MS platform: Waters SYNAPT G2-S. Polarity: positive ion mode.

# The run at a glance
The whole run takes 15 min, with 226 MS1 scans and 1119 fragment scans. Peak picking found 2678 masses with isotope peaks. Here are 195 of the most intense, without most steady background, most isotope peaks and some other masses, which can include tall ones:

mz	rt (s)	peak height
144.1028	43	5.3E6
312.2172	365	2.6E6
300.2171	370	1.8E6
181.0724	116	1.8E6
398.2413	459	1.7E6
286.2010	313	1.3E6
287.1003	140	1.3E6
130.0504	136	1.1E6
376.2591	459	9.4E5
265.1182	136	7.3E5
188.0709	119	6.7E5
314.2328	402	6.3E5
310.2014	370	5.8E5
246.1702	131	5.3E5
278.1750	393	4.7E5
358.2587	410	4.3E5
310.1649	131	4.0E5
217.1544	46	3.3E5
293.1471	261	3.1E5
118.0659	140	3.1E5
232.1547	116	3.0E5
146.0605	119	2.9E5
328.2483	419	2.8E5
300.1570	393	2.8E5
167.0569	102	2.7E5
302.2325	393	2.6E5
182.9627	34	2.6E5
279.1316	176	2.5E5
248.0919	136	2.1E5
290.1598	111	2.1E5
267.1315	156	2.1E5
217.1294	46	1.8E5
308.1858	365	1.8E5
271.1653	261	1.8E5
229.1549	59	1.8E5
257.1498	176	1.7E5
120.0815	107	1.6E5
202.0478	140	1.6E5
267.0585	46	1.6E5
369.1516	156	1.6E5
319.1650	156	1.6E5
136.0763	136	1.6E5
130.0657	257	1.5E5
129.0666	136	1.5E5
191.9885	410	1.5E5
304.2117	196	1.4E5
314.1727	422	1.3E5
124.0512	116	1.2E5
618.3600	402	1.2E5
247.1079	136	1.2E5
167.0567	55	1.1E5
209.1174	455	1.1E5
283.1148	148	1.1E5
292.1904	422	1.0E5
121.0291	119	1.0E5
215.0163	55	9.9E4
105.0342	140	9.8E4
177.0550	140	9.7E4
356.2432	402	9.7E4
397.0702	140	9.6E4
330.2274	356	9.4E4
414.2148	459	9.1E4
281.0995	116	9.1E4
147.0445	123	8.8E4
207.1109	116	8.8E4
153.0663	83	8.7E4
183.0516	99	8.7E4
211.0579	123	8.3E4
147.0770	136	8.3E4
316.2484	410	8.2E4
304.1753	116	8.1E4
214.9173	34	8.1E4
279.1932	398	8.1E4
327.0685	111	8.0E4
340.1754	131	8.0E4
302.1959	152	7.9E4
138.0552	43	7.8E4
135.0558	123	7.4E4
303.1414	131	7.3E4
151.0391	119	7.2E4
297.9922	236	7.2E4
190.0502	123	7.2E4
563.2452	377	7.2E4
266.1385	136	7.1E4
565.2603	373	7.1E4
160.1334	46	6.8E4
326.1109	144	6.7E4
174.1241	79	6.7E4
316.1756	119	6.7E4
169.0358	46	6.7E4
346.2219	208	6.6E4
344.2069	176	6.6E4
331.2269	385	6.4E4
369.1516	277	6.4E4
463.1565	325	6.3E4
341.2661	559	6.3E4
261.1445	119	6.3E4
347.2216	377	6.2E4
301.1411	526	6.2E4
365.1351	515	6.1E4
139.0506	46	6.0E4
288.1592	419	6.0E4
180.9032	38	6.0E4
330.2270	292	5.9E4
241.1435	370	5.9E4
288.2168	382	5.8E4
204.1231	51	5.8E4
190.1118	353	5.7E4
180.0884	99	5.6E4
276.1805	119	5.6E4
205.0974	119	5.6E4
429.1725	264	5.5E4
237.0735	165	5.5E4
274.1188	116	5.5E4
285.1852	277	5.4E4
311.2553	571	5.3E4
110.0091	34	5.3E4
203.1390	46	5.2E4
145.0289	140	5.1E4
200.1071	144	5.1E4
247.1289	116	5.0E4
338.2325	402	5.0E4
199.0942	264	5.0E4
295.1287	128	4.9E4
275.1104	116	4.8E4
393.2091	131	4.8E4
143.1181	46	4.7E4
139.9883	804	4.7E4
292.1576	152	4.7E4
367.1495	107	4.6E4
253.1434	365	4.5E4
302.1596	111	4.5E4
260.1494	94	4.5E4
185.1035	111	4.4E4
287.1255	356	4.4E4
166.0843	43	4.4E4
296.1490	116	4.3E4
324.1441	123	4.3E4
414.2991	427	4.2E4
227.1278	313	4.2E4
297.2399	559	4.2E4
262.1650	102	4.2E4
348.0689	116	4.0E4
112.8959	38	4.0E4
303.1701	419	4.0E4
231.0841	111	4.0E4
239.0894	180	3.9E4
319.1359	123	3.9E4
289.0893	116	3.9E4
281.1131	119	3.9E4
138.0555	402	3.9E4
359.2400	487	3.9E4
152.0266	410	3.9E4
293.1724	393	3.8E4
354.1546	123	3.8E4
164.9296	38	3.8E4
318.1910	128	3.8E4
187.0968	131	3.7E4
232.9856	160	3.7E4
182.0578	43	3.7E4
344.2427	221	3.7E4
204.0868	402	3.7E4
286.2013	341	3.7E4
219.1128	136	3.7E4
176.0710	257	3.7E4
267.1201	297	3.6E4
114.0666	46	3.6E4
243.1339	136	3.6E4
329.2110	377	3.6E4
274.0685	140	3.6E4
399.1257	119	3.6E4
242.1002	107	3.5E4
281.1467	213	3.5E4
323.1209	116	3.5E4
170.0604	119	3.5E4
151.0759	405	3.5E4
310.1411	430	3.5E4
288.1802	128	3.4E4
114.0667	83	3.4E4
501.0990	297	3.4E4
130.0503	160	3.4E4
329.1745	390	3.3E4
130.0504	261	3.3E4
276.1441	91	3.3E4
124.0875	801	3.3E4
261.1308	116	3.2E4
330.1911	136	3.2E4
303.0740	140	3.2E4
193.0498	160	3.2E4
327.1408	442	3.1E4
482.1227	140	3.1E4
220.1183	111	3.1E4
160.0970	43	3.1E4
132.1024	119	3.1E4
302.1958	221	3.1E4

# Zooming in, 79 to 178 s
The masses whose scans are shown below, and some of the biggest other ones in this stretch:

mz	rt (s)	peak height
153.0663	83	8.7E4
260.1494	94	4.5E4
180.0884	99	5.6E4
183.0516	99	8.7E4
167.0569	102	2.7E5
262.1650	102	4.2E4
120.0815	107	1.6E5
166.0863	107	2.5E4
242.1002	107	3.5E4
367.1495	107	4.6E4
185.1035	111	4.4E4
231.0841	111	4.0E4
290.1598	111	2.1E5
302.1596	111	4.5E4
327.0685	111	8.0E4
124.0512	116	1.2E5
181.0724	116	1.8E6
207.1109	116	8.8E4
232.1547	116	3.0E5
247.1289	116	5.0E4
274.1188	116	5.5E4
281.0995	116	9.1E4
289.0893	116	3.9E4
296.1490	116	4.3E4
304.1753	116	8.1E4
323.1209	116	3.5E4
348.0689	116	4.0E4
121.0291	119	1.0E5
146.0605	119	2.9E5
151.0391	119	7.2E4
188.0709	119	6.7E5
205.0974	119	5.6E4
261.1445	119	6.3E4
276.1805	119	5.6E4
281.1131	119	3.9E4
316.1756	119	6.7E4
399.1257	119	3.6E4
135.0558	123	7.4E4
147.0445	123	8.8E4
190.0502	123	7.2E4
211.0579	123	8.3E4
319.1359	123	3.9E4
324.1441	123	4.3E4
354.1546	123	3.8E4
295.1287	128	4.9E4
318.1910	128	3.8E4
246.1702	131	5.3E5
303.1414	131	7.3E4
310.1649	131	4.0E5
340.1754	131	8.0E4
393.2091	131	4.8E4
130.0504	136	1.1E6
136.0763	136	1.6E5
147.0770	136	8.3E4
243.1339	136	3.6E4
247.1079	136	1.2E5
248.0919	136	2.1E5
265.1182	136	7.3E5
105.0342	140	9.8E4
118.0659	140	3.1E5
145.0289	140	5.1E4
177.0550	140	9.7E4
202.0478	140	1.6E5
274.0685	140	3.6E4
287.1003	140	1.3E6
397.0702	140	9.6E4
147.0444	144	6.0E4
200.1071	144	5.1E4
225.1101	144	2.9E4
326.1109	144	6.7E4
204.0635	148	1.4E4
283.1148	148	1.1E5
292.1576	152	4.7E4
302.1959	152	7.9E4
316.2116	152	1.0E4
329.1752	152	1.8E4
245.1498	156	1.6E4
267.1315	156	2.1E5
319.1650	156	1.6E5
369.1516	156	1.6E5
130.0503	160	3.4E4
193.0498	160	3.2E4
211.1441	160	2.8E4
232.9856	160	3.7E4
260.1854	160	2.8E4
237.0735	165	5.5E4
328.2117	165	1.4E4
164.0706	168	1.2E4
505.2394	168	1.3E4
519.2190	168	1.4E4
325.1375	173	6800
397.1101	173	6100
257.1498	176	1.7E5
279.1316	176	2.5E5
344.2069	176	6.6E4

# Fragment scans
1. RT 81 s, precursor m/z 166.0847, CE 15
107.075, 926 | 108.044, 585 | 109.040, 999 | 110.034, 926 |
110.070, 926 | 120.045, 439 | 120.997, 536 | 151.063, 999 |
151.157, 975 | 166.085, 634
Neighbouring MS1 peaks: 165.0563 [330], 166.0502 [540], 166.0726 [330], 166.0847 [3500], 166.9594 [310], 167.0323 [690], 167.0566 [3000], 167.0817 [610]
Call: Best ion formula, uncertain: C9H12NO2+. This scan alone may not settle the call. Some main peaks are unassigned, so the spectrum may be mixed.

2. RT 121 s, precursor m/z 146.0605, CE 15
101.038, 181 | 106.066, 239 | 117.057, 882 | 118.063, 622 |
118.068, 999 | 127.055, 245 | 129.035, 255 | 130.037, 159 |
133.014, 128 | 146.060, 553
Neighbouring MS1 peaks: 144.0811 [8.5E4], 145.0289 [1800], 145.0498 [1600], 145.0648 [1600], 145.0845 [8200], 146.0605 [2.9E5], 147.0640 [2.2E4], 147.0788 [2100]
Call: Composition C9H8NO+; not identified further. This scan alone may not settle the call.

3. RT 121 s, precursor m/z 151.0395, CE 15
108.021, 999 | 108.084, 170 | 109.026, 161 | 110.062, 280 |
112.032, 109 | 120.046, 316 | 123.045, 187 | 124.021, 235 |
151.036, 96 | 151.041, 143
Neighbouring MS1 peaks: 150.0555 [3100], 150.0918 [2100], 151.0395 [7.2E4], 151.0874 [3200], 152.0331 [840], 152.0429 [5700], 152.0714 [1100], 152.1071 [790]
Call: Best ion formula, uncertain: C8H7O3+. This scan alone may not settle the call.

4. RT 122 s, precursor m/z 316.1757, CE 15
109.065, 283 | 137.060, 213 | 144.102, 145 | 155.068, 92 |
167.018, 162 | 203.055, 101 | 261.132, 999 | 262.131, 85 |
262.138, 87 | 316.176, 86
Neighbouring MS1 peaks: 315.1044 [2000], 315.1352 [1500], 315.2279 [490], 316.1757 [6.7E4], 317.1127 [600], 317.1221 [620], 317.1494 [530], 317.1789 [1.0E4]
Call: A weak lead: CAR 8:2;O2, C15H25NO6, [M+H]+. This scan alone may not settle the call.
Peak assignments: m/z 316.176 C15H26NO6+ precursor; m/z 262.131 C11H20NO6+ loss of C4H6; m/z 261.132 C12H21O6+ loss of C3H5N; m/z 203.055 C8H11O6+; m/z 144.102 C7H14NO2+; m/z 137.060 C8H9O2+; m/z 109.065 C7H9O+

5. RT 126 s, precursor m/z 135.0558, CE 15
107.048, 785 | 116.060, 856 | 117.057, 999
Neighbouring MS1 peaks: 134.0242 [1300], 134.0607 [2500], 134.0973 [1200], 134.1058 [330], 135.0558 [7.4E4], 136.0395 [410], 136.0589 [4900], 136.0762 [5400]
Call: Best ion formula, uncertain: C7H7N2O+. This scan alone may not settle the call.

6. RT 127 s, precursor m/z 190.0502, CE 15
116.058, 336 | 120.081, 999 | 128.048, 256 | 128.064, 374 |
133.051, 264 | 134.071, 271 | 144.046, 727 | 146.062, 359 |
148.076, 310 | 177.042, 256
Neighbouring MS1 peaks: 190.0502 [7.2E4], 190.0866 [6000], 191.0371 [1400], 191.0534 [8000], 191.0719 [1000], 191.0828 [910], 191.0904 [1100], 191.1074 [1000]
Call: Best ion formula, uncertain: C10H8NO3+. Some main peaks are unassigned, so the spectrum may be mixed.

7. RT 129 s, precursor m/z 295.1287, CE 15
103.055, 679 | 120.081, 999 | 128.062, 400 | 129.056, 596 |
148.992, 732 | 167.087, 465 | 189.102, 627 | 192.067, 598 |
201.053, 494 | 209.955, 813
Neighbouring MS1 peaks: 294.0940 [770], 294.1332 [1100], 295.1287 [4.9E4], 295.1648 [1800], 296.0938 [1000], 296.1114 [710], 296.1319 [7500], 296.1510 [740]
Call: Best ion formula, uncertain: C14H19N2O5+.
Peak assignments: m/z 192.067 C10H10NO3+; m/z 189.102 C11H13N2O+; m/z 129.056 C6H9O3+; m/z 120.081 C8H10N+; m/z 103.055 C8H7+

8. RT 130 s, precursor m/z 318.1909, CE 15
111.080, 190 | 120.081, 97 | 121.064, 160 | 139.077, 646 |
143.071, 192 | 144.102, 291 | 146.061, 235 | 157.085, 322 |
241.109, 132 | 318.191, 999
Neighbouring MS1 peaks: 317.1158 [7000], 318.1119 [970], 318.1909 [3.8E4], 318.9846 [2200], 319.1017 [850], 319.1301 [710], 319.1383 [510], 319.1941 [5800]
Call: Likely the lipid CAR 8:1;O2 (C15H27NO6, [M+H]+). This scan alone may not settle the call.
Peak assignments: m/z 318.191 C15H28NO6+ precursor; m/z 241.109 C12H17O5+; m/z 157.085 C8H13O3+; m/z 146.061 C9H8NO+; m/z 144.102 C7H14NO2+; m/z 143.071 C7H11O3+; m/z 139.077 C8H11O2+; m/z 121.064 C8H9O+; m/z 120.081 C8H10N+; m/z 111.080 C7H11O+

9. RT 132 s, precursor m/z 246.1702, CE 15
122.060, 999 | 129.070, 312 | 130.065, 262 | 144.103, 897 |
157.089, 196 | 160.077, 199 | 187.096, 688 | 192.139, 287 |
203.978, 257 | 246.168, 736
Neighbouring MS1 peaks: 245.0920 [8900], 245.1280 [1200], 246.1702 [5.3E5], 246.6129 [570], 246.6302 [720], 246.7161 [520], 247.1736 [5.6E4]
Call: Best ion formula, uncertain: C12H24NO4+. This scan alone may not settle the call.
Peak assignments: m/z 246.168 C12H24NO4+ precursor; m/z 192.139 C12H18NO+ loss of 3 H2O; m/z 187.096 C9H15O4+ loss of C3H9N; m/z 144.103 C7H14NO2+; m/z 130.065 C9H8N+; m/z 129.070 C10H9+; m/z 122.060 C7H8NO+

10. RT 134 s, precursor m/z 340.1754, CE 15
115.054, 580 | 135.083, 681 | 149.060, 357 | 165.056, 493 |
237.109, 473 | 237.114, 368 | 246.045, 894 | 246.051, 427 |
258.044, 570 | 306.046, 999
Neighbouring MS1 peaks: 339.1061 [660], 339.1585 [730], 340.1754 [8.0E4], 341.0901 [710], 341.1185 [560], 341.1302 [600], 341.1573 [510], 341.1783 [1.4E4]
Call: Comes out with scan 8, and together they fit one molecule, C15H27NO6, as [M+H]+ there and [M+Na]+ here. Without that clue: Composition C17H26NO6+; not identified further. This scan alone may not settle the call. Some main peaks are unassigned, so the spectrum may be mixed.

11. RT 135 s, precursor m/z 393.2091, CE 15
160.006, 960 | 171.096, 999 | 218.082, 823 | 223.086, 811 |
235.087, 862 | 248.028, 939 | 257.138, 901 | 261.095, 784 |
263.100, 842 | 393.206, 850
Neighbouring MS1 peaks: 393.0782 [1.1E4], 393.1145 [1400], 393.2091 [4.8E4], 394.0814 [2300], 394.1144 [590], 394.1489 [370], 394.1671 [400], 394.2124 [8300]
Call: Best ion formula, uncertain: C16H34NaO9+. This ion alone may not settle the call. Some main peaks are unassigned, so the spectrum may be mixed.

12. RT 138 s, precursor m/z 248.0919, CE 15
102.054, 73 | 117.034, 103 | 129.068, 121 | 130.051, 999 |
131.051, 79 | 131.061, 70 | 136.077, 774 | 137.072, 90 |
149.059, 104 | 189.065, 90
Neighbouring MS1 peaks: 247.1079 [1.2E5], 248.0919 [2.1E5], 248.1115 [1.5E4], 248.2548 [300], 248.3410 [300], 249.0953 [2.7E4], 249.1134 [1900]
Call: Best ion formula, uncertain: C13H14NO4+.
Chance of each structure for C13H15NO5 [M+H-H2O]+: 0.31 N-Phenylacetylglutamic acid, O=C(O)CCC(NC(=O)Cc1ccccc1)C(=O)O; 0.69 other
Peak assignments: m/z 149.059 C9H9O2+ loss of C4H5NO2; m/z 136.077 C8H10NO+; m/z 130.051 C5H8NO3+; m/z 117.034 C8H5O+; m/z 102.054 C4H8NO2+

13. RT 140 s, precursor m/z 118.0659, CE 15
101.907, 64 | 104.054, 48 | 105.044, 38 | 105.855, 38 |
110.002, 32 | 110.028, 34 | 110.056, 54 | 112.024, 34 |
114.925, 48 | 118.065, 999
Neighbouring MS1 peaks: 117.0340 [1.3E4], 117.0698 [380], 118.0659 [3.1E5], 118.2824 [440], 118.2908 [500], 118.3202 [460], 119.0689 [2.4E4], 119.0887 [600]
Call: Best ion formula, uncertain: C8H8N+. This scan alone may not settle the call.

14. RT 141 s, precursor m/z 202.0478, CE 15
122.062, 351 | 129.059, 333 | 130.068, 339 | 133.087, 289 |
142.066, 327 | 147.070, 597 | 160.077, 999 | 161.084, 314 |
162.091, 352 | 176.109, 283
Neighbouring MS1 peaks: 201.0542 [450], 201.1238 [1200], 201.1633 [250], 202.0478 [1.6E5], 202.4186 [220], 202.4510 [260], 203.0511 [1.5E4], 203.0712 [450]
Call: No confident match or formula.

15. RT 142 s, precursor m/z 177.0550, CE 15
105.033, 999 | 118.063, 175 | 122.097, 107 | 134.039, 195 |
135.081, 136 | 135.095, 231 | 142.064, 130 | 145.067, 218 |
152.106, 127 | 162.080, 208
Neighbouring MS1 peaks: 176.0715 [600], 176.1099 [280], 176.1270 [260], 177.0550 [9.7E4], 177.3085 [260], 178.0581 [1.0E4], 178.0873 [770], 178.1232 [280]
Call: Best ion formula, uncertain: C10H9O3+. Some main peaks are unassigned, so the spectrum may be mixed.

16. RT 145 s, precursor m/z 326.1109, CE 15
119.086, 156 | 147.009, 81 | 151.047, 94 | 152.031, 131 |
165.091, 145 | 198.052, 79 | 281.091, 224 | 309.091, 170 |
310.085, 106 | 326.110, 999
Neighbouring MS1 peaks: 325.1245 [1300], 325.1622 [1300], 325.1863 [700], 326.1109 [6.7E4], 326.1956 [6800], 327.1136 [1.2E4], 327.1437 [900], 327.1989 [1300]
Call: [M+Na]+ of C15H17N3O4, probably indol-3-ylacetylglutamine, NC(=O)CCC(NC(=O)Cc1c[nH]c2ccccc12)C(=O)O. Likely class: Carboxylic acids and derivatives. This scan alone may not settle the call.
Chance of each structure for C15H17N3O4 [M+Na]+: 0.70 indol-3-ylacetylglutamine, NC(=O)CCC(NC(=O)Cc1c[nH]c2ccccc12)C(=O)O; 0.03 NC(=O)CCC(NC(=O)Cc1cc2ccccc2[nH]1)C(=O)O; 0.27 other
Peak assignments: m/z 326.110 C15H17N3NaO4+ precursor; m/z 281.091 C14H14N2NaO3+ loss of CH3NO; m/z 165.091 C10H13O2+; m/z 152.031 C5H7NNaO3+; m/z 151.047 C5H8N2NaO2+; m/z 119.086 C9H11+

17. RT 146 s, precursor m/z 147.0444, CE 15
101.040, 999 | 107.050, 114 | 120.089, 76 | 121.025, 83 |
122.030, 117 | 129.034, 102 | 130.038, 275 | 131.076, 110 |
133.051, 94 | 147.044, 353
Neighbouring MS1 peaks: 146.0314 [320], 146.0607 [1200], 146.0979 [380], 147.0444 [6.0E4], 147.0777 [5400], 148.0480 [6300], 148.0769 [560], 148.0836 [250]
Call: Best ion formula, uncertain: C9H7O2+.
Peak assignments: m/z 147.044 C9H7O2+ precursor; m/z 129.034 C9H5O+ loss of H2O; m/z 101.040 C8H5+ loss of CH2O2

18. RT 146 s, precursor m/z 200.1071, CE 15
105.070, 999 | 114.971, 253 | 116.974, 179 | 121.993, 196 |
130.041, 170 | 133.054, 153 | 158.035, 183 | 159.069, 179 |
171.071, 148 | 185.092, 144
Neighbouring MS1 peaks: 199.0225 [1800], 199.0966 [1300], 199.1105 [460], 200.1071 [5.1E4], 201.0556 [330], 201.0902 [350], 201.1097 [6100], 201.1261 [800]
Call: Best ion formula, uncertain: C13H14NO+. Some main peaks are unassigned, so the spectrum may be mixed.

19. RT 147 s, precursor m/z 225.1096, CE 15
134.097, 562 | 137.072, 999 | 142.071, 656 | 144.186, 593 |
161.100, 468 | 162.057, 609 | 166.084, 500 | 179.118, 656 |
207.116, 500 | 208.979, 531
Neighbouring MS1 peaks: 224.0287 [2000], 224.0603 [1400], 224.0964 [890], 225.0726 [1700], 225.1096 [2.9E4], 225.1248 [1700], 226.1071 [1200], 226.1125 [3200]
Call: By mass alone: 134.097 C9H12N+.

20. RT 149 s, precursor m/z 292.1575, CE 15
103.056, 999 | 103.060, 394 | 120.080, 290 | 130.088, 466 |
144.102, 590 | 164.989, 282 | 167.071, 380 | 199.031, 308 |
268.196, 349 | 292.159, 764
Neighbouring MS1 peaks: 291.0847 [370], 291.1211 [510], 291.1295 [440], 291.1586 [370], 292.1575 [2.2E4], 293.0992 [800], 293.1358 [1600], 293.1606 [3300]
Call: No annotation.

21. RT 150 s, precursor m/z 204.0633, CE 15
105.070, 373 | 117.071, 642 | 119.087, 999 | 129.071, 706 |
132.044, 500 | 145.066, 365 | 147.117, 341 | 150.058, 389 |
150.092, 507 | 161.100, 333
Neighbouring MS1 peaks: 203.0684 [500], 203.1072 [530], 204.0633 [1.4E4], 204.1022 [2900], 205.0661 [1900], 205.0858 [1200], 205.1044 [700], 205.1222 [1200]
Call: Best ion formula, uncertain: C9H11NNaO3+. This ion alone may not settle the call. Some main peaks are unassigned, so the spectrum may be mixed.

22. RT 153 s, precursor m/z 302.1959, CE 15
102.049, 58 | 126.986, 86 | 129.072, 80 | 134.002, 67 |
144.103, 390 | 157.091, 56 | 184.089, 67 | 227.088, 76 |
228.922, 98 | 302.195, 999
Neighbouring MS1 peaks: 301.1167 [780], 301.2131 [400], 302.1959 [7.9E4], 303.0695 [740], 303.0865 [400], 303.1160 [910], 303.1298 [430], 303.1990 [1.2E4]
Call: Not annotated.

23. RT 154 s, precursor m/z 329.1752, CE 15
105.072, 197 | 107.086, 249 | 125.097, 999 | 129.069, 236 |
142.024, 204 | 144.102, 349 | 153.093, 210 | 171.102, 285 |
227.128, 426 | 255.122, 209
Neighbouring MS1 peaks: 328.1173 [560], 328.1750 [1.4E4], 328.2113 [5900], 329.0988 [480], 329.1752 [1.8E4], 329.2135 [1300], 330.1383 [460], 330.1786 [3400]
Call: Best ion formula, uncertain: C20H25O4+. Some main peaks are unassigned, so the spectrum may be mixed.

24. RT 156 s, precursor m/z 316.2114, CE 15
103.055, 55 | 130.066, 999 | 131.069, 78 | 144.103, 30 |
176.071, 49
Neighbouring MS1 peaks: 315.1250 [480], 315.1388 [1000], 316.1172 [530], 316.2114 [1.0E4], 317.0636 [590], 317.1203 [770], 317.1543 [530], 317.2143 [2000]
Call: Best ion formula, uncertain: C16H30NO5+.
Peak assignments: m/z 130.066 C9H8N+; m/z 103.055 C8H7+

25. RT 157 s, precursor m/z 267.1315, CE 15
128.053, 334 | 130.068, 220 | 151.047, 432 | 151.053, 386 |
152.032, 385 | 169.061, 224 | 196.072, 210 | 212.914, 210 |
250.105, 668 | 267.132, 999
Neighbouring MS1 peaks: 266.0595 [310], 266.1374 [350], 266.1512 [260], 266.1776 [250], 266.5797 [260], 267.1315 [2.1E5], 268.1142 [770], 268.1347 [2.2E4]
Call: Best ion formula, uncertain: C11H20N2NaO4+. This scan alone may not settle the call.

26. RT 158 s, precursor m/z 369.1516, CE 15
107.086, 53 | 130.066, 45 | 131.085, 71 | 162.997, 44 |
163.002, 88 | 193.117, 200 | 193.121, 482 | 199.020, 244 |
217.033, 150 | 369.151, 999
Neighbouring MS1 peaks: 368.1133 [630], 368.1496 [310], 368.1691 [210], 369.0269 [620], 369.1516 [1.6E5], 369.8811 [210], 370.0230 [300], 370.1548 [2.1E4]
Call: Best ion formula, uncertain: C16H26NaO8+.
Peak assignments: m/z 369.151 C16H26NaO8+ precursor; m/z 193.121 C10H18NaO2+; m/z 131.085 C10H11+; m/z 107.086 C8H11+

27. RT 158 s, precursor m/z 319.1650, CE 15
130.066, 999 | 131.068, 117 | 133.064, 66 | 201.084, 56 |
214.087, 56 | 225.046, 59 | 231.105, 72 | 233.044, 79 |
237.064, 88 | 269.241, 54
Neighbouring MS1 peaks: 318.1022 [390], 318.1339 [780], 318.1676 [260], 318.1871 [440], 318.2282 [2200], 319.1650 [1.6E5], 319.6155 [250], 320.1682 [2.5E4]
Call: C17H23N2O4+; most likely C17H22N2O4 as [M+H]+. No structure assigned.
Peak assignments: m/z 214.087 C13H12NO2+; m/z 133.064 C9H9O+; m/z 130.066 C9H8N+

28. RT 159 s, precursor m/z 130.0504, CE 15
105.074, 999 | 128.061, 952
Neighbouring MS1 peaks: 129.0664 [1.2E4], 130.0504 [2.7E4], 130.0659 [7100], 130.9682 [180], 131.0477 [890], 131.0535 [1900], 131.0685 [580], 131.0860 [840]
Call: Best ion formula, uncertain: C5H8NO3+. This scan alone may not settle the call.

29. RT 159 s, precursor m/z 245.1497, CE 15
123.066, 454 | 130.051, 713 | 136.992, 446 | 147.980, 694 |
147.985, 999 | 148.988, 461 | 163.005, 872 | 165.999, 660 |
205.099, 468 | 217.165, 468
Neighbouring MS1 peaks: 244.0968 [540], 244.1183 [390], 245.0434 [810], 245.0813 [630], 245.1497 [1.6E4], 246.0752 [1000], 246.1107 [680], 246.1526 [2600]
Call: Best ion formula, uncertain: C11H21N2O4+. This ion alone may not settle the call. Some main peaks are unassigned, so the spectrum may be mixed.

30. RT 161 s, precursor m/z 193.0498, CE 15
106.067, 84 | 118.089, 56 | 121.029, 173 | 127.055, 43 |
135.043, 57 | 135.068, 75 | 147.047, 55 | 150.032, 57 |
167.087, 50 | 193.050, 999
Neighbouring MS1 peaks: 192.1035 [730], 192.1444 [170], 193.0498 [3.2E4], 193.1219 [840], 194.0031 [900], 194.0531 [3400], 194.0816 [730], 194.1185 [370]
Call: Composition C10H9O4+; not identified further.

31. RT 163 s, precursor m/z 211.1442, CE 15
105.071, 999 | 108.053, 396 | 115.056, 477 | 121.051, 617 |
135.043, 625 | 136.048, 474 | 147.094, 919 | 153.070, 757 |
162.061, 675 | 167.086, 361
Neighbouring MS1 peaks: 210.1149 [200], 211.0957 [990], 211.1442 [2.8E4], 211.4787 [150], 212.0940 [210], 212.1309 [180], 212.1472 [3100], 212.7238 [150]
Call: Best ion formula, uncertain: C11H19N2O2+. This scan alone may not settle the call. Some main peaks are unassigned, so the spectrum may be mixed.

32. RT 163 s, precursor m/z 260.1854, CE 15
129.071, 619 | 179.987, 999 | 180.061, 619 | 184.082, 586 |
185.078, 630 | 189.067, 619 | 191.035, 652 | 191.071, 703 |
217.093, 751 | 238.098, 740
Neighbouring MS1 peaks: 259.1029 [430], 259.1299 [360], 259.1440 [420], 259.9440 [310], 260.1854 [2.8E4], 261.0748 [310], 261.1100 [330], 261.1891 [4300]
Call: Not annotated.

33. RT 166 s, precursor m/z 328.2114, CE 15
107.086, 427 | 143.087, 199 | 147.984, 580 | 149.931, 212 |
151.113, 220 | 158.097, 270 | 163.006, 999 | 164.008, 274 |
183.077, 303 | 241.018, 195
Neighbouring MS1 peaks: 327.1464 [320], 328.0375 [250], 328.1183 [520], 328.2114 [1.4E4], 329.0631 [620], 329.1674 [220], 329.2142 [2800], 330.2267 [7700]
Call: By mass alone: 158.097 C11H12N+, 151.113 C10H15O+, 107.086 C8H11+.

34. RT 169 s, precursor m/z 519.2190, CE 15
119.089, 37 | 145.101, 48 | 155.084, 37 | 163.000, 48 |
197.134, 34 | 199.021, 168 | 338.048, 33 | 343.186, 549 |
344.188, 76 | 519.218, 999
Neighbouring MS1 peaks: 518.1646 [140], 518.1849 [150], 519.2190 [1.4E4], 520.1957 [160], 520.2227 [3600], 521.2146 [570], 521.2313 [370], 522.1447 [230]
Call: Best ion formula, uncertain: C25H36NaO10+.
Peak assignments: m/z 519.218 C25H36NaO10+ precursor; m/z 343.186 C19H28NaO4+; m/z 199.021 C6H8NaO6+; m/z 197.134 C15H17+; m/z 163.000 C6H4NaO4+; m/z 145.101 C11H13+

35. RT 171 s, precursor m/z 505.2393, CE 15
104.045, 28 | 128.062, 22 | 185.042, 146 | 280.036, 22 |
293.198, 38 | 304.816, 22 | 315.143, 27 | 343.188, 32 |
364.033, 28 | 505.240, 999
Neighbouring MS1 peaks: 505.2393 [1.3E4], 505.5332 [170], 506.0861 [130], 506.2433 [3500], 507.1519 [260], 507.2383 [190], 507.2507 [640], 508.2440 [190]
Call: Mass differences fit C6H10O5 to 343.188.

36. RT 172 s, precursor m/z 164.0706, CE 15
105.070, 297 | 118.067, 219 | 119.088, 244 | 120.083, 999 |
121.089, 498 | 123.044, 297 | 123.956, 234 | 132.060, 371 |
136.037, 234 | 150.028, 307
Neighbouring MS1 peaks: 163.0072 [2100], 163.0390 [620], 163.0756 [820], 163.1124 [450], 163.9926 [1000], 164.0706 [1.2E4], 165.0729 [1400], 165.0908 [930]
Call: Composition C9H10NO2+; not identified further. This scan alone may not settle the call. Some main peaks are unassigned, so the spectrum may be mixed.

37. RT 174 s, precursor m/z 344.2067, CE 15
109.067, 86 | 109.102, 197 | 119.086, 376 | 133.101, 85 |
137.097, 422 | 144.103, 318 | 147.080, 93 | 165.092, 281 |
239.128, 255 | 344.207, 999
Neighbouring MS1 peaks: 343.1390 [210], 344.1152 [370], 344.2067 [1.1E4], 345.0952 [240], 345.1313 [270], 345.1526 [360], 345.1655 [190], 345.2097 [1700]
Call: A weak lead: CAR 10:2;O2, C17H29NO6, [M+H]+. This scan alone may not settle the call.
Peak assignments: m/z 344.207 C17H30NO6+ precursor; m/z 239.128 C13H19O4+; m/z 165.092 C10H13O2+; m/z 147.080 C10H11O+; m/z 144.103 C7H14NO2+; m/z 137.097 C9H13O+; m/z 133.101 C10H13+; m/z 119.086 C9H11+; m/z 109.102 C8H13+

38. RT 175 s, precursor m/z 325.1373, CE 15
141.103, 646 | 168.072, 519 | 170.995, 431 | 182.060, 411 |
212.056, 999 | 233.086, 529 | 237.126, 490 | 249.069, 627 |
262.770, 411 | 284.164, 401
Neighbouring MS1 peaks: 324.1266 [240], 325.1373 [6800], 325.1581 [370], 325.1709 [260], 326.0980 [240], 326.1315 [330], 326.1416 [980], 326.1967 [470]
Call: Best ion formula, uncertain: C13H22N2NaO6+. This ion alone may not settle the call.

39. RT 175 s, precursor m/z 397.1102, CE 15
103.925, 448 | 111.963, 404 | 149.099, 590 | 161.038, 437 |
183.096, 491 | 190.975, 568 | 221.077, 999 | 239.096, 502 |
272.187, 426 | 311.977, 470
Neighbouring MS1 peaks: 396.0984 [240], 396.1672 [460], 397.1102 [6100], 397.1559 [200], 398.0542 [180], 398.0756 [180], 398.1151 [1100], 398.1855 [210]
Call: Mass differences fit C6H8O6 to 221.077.

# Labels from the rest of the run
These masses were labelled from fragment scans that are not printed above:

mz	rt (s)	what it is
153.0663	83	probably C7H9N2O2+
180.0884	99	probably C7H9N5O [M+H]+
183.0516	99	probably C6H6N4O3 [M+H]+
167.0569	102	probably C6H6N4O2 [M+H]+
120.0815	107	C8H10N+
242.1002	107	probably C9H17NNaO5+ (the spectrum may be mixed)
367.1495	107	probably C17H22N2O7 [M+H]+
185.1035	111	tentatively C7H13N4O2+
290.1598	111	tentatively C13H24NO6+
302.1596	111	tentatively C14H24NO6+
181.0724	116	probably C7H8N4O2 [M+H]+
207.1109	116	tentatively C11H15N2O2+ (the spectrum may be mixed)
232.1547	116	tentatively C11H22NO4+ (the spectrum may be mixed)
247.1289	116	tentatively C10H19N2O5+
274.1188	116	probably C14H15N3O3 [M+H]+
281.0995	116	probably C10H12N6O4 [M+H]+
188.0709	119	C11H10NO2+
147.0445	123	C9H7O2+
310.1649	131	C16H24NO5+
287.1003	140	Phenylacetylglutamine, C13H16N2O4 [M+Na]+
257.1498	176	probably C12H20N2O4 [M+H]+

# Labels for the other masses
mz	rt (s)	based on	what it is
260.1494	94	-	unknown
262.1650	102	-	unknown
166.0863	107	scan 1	tentatively C9H12NO2+ (the spectrum may be mixed)
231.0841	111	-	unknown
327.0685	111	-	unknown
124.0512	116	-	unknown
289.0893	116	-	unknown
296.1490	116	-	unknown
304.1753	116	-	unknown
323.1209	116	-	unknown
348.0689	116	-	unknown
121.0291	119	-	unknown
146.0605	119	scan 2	probably C9H8NO+
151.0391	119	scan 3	tentatively C8H7O3+
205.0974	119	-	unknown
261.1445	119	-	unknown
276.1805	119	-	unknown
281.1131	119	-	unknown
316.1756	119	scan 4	tentatively CAR 8:2;O2, C15H25NO6 [M+H]+
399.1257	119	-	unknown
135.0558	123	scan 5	tentatively C7H7N2O+
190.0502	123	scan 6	tentatively C10H8NO3+ (the spectrum may be mixed)
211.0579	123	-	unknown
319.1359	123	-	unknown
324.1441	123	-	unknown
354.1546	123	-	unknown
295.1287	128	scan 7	tentatively C14H19N2O5+
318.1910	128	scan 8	likely CAR 8:1;O2, C15H27NO6 [M+H]+
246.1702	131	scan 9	tentatively C12H24NO4+
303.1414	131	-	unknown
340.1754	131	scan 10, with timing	probably C17H26NO6+ (the spectrum may be mixed), though it may just be [M+Na]+ of the molecule that gives 318.1910 (likely CAR 8:1;O2)
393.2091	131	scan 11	tentatively C16H34NaO9+ (the spectrum may be mixed)
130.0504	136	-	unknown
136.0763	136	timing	probably an in-source fragment of the molecule that gives 248.0919 (tentatively C13H14NO4+)
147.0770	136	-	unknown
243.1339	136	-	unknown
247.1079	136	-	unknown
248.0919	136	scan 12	tentatively C13H14NO4+
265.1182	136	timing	probably [M+H]+ of the molecule that gives 287.1003 (Phenylacetylglutamine)
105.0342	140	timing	probably an in-source fragment of the molecule that gives 177.0550 (tentatively C10H9O3+)
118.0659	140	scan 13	tentatively C8H8N+
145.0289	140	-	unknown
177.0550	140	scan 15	tentatively C10H9O3+ (the spectrum may be mixed)
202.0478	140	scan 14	unknown
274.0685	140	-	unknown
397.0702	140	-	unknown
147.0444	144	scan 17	tentatively C9H7O2+
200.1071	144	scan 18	tentatively C13H14NO+ (the spectrum may be mixed)
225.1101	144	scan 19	unknown
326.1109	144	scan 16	likely indol-3-ylacetylglutamine, C15H17N3O4 [M+Na]+
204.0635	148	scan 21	tentatively C9H11NNaO3+ (the spectrum may be mixed)
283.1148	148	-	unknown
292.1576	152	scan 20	unknown
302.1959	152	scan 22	unknown
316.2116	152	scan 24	tentatively C16H30NO5+
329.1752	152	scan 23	tentatively C20H25O4+ (the spectrum may be mixed)
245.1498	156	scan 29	tentatively C11H21N2O4+ (the spectrum may be mixed)
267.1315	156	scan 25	tentatively C11H20N2NaO4+
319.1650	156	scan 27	probably C17H22N2O4 [M+H]+
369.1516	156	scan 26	tentatively C16H26NaO8+
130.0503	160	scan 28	tentatively C5H8NO3+
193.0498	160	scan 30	probably C10H9O4+
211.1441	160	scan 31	tentatively C11H19N2O2+ (the spectrum may be mixed)
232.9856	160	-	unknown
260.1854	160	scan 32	unknown
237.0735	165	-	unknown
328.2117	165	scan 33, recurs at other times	unknown (perhaps background, or a peak's tail)
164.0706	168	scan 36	probably C9H10NO2+ (the spectrum may be mixed)
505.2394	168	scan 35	unknown
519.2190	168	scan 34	tentatively C25H36NaO10+
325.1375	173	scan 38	tentatively C13H22N2NaO6+
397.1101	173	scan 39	unknown
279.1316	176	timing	probably [M+Na]+ of the molecule that gives 257.1498 (C12H20N2O4)
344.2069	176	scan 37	tentatively CAR 10:2;O2, C17H29NO6 [M+H]+

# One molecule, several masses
- At 140 s, 2 masses probably come from one molecule, Phenylacetylglutamine (C13H16N2O4): 287.1003 [M+Na]+ and 265.1182 [M+H]+.
- At 176 s, 2 masses probably come from one molecule, C12H20N2O4: 257.1498 [M+H]+ and 279.1316 [M+Na]+.